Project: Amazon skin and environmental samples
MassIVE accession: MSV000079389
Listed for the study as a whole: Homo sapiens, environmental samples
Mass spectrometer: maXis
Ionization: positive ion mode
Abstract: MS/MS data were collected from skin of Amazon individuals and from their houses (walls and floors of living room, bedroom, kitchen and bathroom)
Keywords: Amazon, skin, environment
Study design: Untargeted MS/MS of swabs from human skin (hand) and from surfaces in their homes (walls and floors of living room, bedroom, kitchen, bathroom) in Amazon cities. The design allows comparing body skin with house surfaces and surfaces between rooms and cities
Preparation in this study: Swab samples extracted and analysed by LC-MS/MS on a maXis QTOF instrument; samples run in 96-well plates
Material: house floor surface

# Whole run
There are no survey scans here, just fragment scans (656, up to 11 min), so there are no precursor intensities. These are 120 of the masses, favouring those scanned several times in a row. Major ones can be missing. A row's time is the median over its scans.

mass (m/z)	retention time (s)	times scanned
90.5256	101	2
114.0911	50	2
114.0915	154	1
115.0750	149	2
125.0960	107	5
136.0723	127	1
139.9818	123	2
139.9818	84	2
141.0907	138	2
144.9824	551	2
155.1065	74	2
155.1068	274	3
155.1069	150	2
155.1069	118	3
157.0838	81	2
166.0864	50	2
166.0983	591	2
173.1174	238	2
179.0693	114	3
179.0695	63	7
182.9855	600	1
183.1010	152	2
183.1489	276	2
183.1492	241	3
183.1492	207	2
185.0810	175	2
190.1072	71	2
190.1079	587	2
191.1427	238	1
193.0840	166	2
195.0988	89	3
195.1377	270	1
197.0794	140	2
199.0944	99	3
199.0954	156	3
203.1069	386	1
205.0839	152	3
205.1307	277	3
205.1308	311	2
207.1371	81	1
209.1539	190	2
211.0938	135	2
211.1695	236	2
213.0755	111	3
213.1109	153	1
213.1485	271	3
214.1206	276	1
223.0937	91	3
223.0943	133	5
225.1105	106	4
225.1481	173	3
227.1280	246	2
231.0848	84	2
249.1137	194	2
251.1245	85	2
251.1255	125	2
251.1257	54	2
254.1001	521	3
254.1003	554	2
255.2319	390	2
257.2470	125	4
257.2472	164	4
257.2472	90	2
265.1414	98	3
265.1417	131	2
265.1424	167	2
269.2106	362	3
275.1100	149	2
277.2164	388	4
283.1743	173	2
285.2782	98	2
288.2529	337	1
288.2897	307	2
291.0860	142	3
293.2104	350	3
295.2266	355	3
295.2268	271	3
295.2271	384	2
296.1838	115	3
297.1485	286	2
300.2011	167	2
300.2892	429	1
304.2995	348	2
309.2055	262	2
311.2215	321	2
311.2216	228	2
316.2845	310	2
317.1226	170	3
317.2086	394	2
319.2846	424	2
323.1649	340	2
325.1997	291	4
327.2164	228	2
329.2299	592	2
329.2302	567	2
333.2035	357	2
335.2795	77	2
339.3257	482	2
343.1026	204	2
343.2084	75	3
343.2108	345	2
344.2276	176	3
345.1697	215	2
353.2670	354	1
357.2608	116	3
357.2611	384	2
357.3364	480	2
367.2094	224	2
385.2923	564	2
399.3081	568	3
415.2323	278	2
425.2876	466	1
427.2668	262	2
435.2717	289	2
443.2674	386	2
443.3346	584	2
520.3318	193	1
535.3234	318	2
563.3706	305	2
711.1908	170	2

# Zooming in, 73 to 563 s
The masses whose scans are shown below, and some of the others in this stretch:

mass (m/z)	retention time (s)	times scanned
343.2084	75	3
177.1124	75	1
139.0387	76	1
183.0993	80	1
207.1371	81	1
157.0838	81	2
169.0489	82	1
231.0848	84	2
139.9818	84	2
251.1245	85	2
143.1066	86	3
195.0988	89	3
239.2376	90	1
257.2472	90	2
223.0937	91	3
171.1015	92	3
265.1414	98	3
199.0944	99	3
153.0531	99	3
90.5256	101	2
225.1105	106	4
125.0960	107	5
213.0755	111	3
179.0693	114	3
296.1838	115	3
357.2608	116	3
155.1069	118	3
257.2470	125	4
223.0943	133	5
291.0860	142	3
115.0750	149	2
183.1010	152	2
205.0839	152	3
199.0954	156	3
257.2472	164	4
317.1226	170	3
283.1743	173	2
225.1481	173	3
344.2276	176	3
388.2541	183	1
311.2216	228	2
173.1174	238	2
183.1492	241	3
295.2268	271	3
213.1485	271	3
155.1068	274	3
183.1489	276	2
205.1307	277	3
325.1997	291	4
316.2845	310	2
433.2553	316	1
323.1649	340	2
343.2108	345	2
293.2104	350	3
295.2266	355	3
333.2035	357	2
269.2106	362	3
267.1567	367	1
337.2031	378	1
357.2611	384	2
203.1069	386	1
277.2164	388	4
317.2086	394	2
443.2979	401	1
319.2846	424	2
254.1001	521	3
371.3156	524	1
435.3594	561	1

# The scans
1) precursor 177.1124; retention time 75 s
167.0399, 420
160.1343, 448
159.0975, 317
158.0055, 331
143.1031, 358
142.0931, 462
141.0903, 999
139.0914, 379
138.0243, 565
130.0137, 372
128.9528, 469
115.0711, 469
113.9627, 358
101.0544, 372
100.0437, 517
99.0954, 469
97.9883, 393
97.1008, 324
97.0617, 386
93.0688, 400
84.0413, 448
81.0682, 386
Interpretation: The ion is C8H17O4+. Some main peaks are unassigned, so the spectrum may be mixed.

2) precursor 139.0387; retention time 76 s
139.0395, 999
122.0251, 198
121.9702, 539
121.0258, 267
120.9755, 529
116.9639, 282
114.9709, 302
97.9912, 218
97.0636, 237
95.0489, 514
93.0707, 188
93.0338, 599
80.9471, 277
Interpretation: Likely formula C7H6O3 ([M+H]+, ion C7H7O3+).

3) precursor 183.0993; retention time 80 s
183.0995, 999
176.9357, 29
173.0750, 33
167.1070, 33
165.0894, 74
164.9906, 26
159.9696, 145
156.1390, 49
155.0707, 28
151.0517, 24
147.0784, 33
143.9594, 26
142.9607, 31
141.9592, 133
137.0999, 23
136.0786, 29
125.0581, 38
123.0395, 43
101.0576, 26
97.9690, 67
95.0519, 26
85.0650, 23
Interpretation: Ion formula probably C6H11N6O+. This scan alone may not settle the call.

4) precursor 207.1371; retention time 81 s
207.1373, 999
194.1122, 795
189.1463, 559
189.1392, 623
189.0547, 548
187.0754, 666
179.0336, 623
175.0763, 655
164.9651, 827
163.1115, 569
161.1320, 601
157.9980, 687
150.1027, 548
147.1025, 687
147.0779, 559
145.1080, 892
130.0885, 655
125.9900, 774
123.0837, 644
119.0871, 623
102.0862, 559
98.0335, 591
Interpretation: Ion formula probably C13H19O2+. This spectrum alone may not be enough to confirm it. Some main peaks are unassigned, so the spectrum may be mixed.

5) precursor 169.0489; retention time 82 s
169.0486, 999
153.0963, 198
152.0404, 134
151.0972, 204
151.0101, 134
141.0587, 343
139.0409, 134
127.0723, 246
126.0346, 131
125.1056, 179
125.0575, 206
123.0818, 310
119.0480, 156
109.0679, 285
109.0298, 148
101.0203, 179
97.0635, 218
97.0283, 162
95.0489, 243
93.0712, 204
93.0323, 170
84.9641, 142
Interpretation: Ion formula probably C8H9O4+. This scan alone may not settle the call.

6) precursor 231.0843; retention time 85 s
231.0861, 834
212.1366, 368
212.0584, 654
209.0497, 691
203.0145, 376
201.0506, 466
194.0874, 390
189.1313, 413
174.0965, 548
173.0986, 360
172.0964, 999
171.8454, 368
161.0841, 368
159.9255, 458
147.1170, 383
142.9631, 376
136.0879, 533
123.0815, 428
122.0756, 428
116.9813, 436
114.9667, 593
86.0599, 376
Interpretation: Small ions: 86.0599 C4H8NO+. No formula scored well. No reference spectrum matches.

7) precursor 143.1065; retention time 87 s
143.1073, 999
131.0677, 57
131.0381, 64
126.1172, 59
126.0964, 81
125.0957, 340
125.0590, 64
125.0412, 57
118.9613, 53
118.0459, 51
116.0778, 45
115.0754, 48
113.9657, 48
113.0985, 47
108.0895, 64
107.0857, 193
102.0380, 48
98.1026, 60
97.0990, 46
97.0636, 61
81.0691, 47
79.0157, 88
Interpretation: Likely formula C8H14O2 ([M+H]+, ion C8H15O2+).

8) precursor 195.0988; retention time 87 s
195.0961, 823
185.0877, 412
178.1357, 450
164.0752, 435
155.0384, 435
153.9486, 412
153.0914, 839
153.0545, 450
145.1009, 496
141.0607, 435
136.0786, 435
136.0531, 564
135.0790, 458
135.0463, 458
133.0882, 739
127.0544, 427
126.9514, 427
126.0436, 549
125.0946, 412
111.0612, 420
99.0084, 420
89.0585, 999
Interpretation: No formula scored well. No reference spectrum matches.

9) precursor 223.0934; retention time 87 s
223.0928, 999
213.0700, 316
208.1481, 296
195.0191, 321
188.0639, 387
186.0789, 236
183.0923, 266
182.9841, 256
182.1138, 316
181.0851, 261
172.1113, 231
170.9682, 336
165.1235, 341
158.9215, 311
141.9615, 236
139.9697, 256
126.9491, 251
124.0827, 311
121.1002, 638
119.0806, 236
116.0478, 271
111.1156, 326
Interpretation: Ion formula probably C10H16NaO4+. This scan alone may not settle the call. Some main peaks are unassigned, so the spectrum may be mixed.

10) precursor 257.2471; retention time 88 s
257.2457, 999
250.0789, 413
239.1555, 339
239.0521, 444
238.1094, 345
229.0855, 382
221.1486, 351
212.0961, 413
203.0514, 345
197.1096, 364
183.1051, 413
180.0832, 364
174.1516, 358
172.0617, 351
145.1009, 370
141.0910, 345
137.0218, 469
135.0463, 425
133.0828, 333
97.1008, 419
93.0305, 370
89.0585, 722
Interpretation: Ion formula probably C16H33O2+. Some main peaks are unassigned, so the spectrum may be mixed.

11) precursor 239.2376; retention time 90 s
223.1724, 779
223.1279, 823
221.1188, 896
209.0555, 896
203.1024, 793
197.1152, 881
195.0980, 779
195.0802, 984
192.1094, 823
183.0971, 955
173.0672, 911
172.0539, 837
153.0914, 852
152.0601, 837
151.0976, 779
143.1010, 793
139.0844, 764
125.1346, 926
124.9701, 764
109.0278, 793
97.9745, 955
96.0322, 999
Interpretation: Ion formula probably C16H31O+. Some main peaks are unassigned, so the spectrum may be mixed.

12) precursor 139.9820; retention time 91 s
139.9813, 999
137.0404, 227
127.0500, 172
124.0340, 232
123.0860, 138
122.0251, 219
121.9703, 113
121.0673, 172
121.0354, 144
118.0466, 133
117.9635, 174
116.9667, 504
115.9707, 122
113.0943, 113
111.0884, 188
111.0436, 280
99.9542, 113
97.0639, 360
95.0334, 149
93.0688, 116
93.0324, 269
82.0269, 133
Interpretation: Neutral losses: H2O to 121.9703. No formula scored well. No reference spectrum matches.

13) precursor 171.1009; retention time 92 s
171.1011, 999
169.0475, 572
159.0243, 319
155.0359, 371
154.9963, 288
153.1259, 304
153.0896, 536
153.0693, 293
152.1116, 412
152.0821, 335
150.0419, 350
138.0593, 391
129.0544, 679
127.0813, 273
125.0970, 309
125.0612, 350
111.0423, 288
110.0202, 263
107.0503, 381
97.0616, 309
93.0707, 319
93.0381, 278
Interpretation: Ion formula probably C9H15O3+. Some main peaks are unassigned, so the spectrum may be mixed.

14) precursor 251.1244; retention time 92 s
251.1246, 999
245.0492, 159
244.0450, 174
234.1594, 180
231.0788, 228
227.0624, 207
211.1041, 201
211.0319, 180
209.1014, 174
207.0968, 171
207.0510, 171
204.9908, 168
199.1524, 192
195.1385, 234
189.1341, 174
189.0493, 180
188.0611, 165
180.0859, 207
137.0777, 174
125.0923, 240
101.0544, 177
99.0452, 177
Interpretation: Ion formula probably C12H20NaO4+. This scan alone may not settle the call. Some main peaks are unassigned, so the spectrum may be mixed.

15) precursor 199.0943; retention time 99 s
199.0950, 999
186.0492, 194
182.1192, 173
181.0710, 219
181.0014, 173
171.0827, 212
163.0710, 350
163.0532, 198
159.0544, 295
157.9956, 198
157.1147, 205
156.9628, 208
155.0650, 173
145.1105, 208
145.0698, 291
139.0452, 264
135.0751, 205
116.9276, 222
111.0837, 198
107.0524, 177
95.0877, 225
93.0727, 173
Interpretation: Ion formula probably C8H16NaO4+. This ion alone may not settle the call. Some main peaks are unassigned, so the spectrum may be mixed.

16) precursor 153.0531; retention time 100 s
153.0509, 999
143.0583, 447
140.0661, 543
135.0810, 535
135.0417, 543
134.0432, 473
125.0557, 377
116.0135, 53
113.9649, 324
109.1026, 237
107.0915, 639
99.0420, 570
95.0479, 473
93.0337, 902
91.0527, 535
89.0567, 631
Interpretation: Ion formula probably C6H10NaO3+. This scan alone may not settle the call.

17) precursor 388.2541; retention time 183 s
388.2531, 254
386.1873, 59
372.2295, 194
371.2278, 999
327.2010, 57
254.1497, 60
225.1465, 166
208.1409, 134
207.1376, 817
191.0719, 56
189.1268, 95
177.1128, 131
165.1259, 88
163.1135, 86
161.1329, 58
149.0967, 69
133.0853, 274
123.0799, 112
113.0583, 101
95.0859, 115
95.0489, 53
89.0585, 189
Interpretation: Likely Octaethylene glycol, OCCOCCOCCOCCOCCOCCOCCOCCO (C16H34O9, [M+NH4]+). Confidence 0.81. Class: Organooxygen compounds.
Ranked candidates for C16H34O9 [M+NH4]+: Octaethylene glycol, OCCOCCOCCOCCOCCOCCOCCOCCO 0.81; something else 0.19
Peak assignments: 95.0489 = C6H7O+; 95.0859 = C7H11+; 123.0799 = C8H11O+; 133.0853 = C6H13O3+; 149.0967 = C10H13O+; 161.1329 = C12H17+; 177.1128 = C8H17O4+; 189.1268 = C13H17O+; 207.1376 = C13H19O2+; 327.2010 = C14H31O8+ loss of C2H7NO; 371.2278 = C16H35O9+ loss of NH3; 388.2531 = precursor

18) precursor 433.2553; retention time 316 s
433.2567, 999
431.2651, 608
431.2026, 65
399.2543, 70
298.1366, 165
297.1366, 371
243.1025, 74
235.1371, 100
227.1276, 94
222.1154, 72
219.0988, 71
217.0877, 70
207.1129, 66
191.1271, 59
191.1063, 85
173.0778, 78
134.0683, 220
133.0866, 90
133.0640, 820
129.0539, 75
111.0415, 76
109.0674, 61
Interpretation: Small ions: 133.0866 C6H13O3+. No formula scored well. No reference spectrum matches.

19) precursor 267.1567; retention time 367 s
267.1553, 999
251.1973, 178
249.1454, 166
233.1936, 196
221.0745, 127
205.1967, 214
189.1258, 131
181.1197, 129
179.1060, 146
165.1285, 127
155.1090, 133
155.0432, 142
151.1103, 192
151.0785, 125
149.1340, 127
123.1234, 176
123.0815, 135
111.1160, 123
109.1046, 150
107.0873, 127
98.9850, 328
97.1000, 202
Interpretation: Ion formula probably C13H24NaO4+.

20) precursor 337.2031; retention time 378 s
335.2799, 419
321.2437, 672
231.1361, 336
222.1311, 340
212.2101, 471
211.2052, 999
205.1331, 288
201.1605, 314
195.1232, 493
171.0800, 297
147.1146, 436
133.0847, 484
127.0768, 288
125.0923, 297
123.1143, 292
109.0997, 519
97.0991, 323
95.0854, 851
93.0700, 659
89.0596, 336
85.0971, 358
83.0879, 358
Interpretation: Small ions: 95.0854 C7H11+, 93.0700 C7H9+, 89.0596 C4H9O2+. Possible markers: 89.0596 (polyethylene glycol unit). No formula scored well. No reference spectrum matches.

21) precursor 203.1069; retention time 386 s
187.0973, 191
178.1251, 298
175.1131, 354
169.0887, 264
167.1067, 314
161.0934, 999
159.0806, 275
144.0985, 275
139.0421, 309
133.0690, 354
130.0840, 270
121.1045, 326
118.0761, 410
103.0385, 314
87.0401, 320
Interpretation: Ion formula probably C13H15O2+. Some main peaks are unassigned, so the spectrum may be mixed.

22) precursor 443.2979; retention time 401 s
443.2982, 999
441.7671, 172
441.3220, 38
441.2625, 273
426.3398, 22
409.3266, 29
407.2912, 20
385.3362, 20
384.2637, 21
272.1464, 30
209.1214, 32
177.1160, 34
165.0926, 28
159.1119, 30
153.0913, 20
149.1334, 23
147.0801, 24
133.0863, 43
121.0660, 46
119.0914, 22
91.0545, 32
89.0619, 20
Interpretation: The ion is C22H44NaO7+. This ion alone may not settle the call.

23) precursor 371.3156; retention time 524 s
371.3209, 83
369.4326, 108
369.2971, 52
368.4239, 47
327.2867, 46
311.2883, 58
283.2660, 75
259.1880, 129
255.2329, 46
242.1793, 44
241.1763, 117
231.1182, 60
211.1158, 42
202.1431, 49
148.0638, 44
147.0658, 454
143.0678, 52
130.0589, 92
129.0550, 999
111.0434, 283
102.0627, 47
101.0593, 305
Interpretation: Ion formula probably C22H43O4+. This spectrum alone may not be enough to confirm it. Confidence 0.61.
Ranked candidates for C22H42O4 [M+H]+: Di(2-ethylhexyl) adipate, CCCCC(CC)COC(=O)CCCCC(=O)OCC(CC)CCCC 0.30; Dioctyl adipate, CCCCCCCCOC(=O)CCCCC(=O)OCCCCCCCC 0.04; something else 0.66
Peak assignments: 101.0593 = C5H9O2+; 111.0434 = C6H7O2+; 129.0550 = C6H9O3+; 147.0658 = C6H11O4+; 255.2329 = C16H31O2+ loss of C6H12O2

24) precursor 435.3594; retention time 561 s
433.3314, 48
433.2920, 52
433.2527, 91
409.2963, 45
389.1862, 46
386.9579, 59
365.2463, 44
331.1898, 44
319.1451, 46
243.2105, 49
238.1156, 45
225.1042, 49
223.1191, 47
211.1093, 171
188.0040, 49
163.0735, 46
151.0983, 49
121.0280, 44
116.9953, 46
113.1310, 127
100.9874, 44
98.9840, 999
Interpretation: Tentatively Tris(2-ethylhexyl)phosphate, CCCCC(CC)COP(=O)(OCC(CC)CCCC)OCC(CC)CCCC (C24H51O4P, [M+H]+). Confidence 0.62. Class: Organic phosphoric acids and derivatives.
Ranked candidates for C24H51O4P [M+H]+: Tris(2-ethylhexyl)phosphate, CCCCC(CC)COP(=O)(OCC(CC)CCCC)OCC(CC)CCCC 0.62; trioctyl phosphate, CCCCCCCCOP(=O)(OCCCCCCCC)OCCCCCCCC 0.08; something else 0.30
Peak assignments: 98.9840 = H4O4P+; 211.1093 = C8H20O4P+

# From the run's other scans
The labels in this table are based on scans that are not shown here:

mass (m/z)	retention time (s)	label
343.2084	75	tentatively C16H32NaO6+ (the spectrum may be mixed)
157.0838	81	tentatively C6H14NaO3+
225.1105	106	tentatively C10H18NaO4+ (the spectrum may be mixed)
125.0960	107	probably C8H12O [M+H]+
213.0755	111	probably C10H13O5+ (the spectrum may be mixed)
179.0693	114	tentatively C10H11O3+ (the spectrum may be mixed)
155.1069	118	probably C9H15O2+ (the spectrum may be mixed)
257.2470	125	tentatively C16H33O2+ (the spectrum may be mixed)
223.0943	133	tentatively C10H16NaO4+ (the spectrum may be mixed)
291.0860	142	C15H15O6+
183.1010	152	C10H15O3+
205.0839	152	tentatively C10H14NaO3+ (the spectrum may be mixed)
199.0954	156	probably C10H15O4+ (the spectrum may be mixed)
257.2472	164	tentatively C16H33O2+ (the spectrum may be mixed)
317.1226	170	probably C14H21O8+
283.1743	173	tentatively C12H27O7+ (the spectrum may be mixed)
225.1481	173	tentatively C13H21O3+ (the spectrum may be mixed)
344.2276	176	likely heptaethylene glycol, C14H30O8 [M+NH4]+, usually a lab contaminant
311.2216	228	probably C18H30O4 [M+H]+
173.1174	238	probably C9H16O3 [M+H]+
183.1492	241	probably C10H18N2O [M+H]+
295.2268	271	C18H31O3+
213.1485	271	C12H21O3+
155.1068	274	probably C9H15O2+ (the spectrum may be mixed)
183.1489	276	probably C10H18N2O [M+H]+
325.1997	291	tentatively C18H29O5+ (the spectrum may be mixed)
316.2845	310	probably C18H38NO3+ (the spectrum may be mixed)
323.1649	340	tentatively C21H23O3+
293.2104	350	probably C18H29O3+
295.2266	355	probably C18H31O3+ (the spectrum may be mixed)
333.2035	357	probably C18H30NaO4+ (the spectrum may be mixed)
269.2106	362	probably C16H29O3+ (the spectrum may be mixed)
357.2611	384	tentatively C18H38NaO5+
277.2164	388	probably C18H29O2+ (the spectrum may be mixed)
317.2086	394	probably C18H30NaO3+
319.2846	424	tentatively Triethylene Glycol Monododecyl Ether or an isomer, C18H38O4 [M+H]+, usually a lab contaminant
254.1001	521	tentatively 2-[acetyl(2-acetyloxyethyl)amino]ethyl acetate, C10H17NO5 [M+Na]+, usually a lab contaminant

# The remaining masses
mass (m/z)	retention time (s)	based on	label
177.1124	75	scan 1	probably C8H17O4+ (the spectrum may be mixed)
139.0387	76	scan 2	probably C7H6O3 [M+H]+
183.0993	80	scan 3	tentatively C6H11N6O+
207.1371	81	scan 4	tentatively C13H19O2+ (the spectrum may be mixed)
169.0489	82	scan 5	tentatively C8H9O4+
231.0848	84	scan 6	unknown
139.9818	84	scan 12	unknown
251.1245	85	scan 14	tentatively C12H20NaO4+ (the spectrum may be mixed)
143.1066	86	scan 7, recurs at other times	probably C8H14O2 [M+H]+ (perhaps background, or a peak's tail)
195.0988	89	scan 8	unknown
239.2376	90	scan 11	tentatively C16H31O+ (the spectrum may be mixed)
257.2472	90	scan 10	tentatively C16H33O2+ (the spectrum may be mixed)
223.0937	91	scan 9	tentatively C10H16NaO4+ (the spectrum may be mixed)
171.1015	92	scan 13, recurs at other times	tentatively C9H15O3+ (the spectrum may be mixed) (perhaps background, or a peak's tail)
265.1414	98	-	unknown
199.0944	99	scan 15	tentatively C8H16NaO4+ (the spectrum may be mixed)
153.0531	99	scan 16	tentatively C6H10NaO3+
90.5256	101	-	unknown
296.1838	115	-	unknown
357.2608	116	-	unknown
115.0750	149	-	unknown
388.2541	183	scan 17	likely Octaethylene glycol, C16H34O9 [M+NH4]+, usually a lab contaminant
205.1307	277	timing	probably [M+Na]+ of the molecule that gives 183.1489 (C10H18N2O)
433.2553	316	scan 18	unknown
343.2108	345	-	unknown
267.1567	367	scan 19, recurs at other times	tentatively C13H24NaO4+ (perhaps background, or a peak's tail)
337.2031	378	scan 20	unknown
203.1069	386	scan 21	tentatively C13H15O2+ (the spectrum may be mixed)
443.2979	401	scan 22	probably C22H44NaO7+
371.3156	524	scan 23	tentatively C22H43O4+
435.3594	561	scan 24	tentatively Tris(2-ethylhexyl)phosphate, C24H51O4P [M+H]+, usually a lab contaminant

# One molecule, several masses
- At 276 s, 2 masses probably come from one molecule, C10H18N2O: 183.1489 [M+H]+ and 205.1307 [M+Na]+.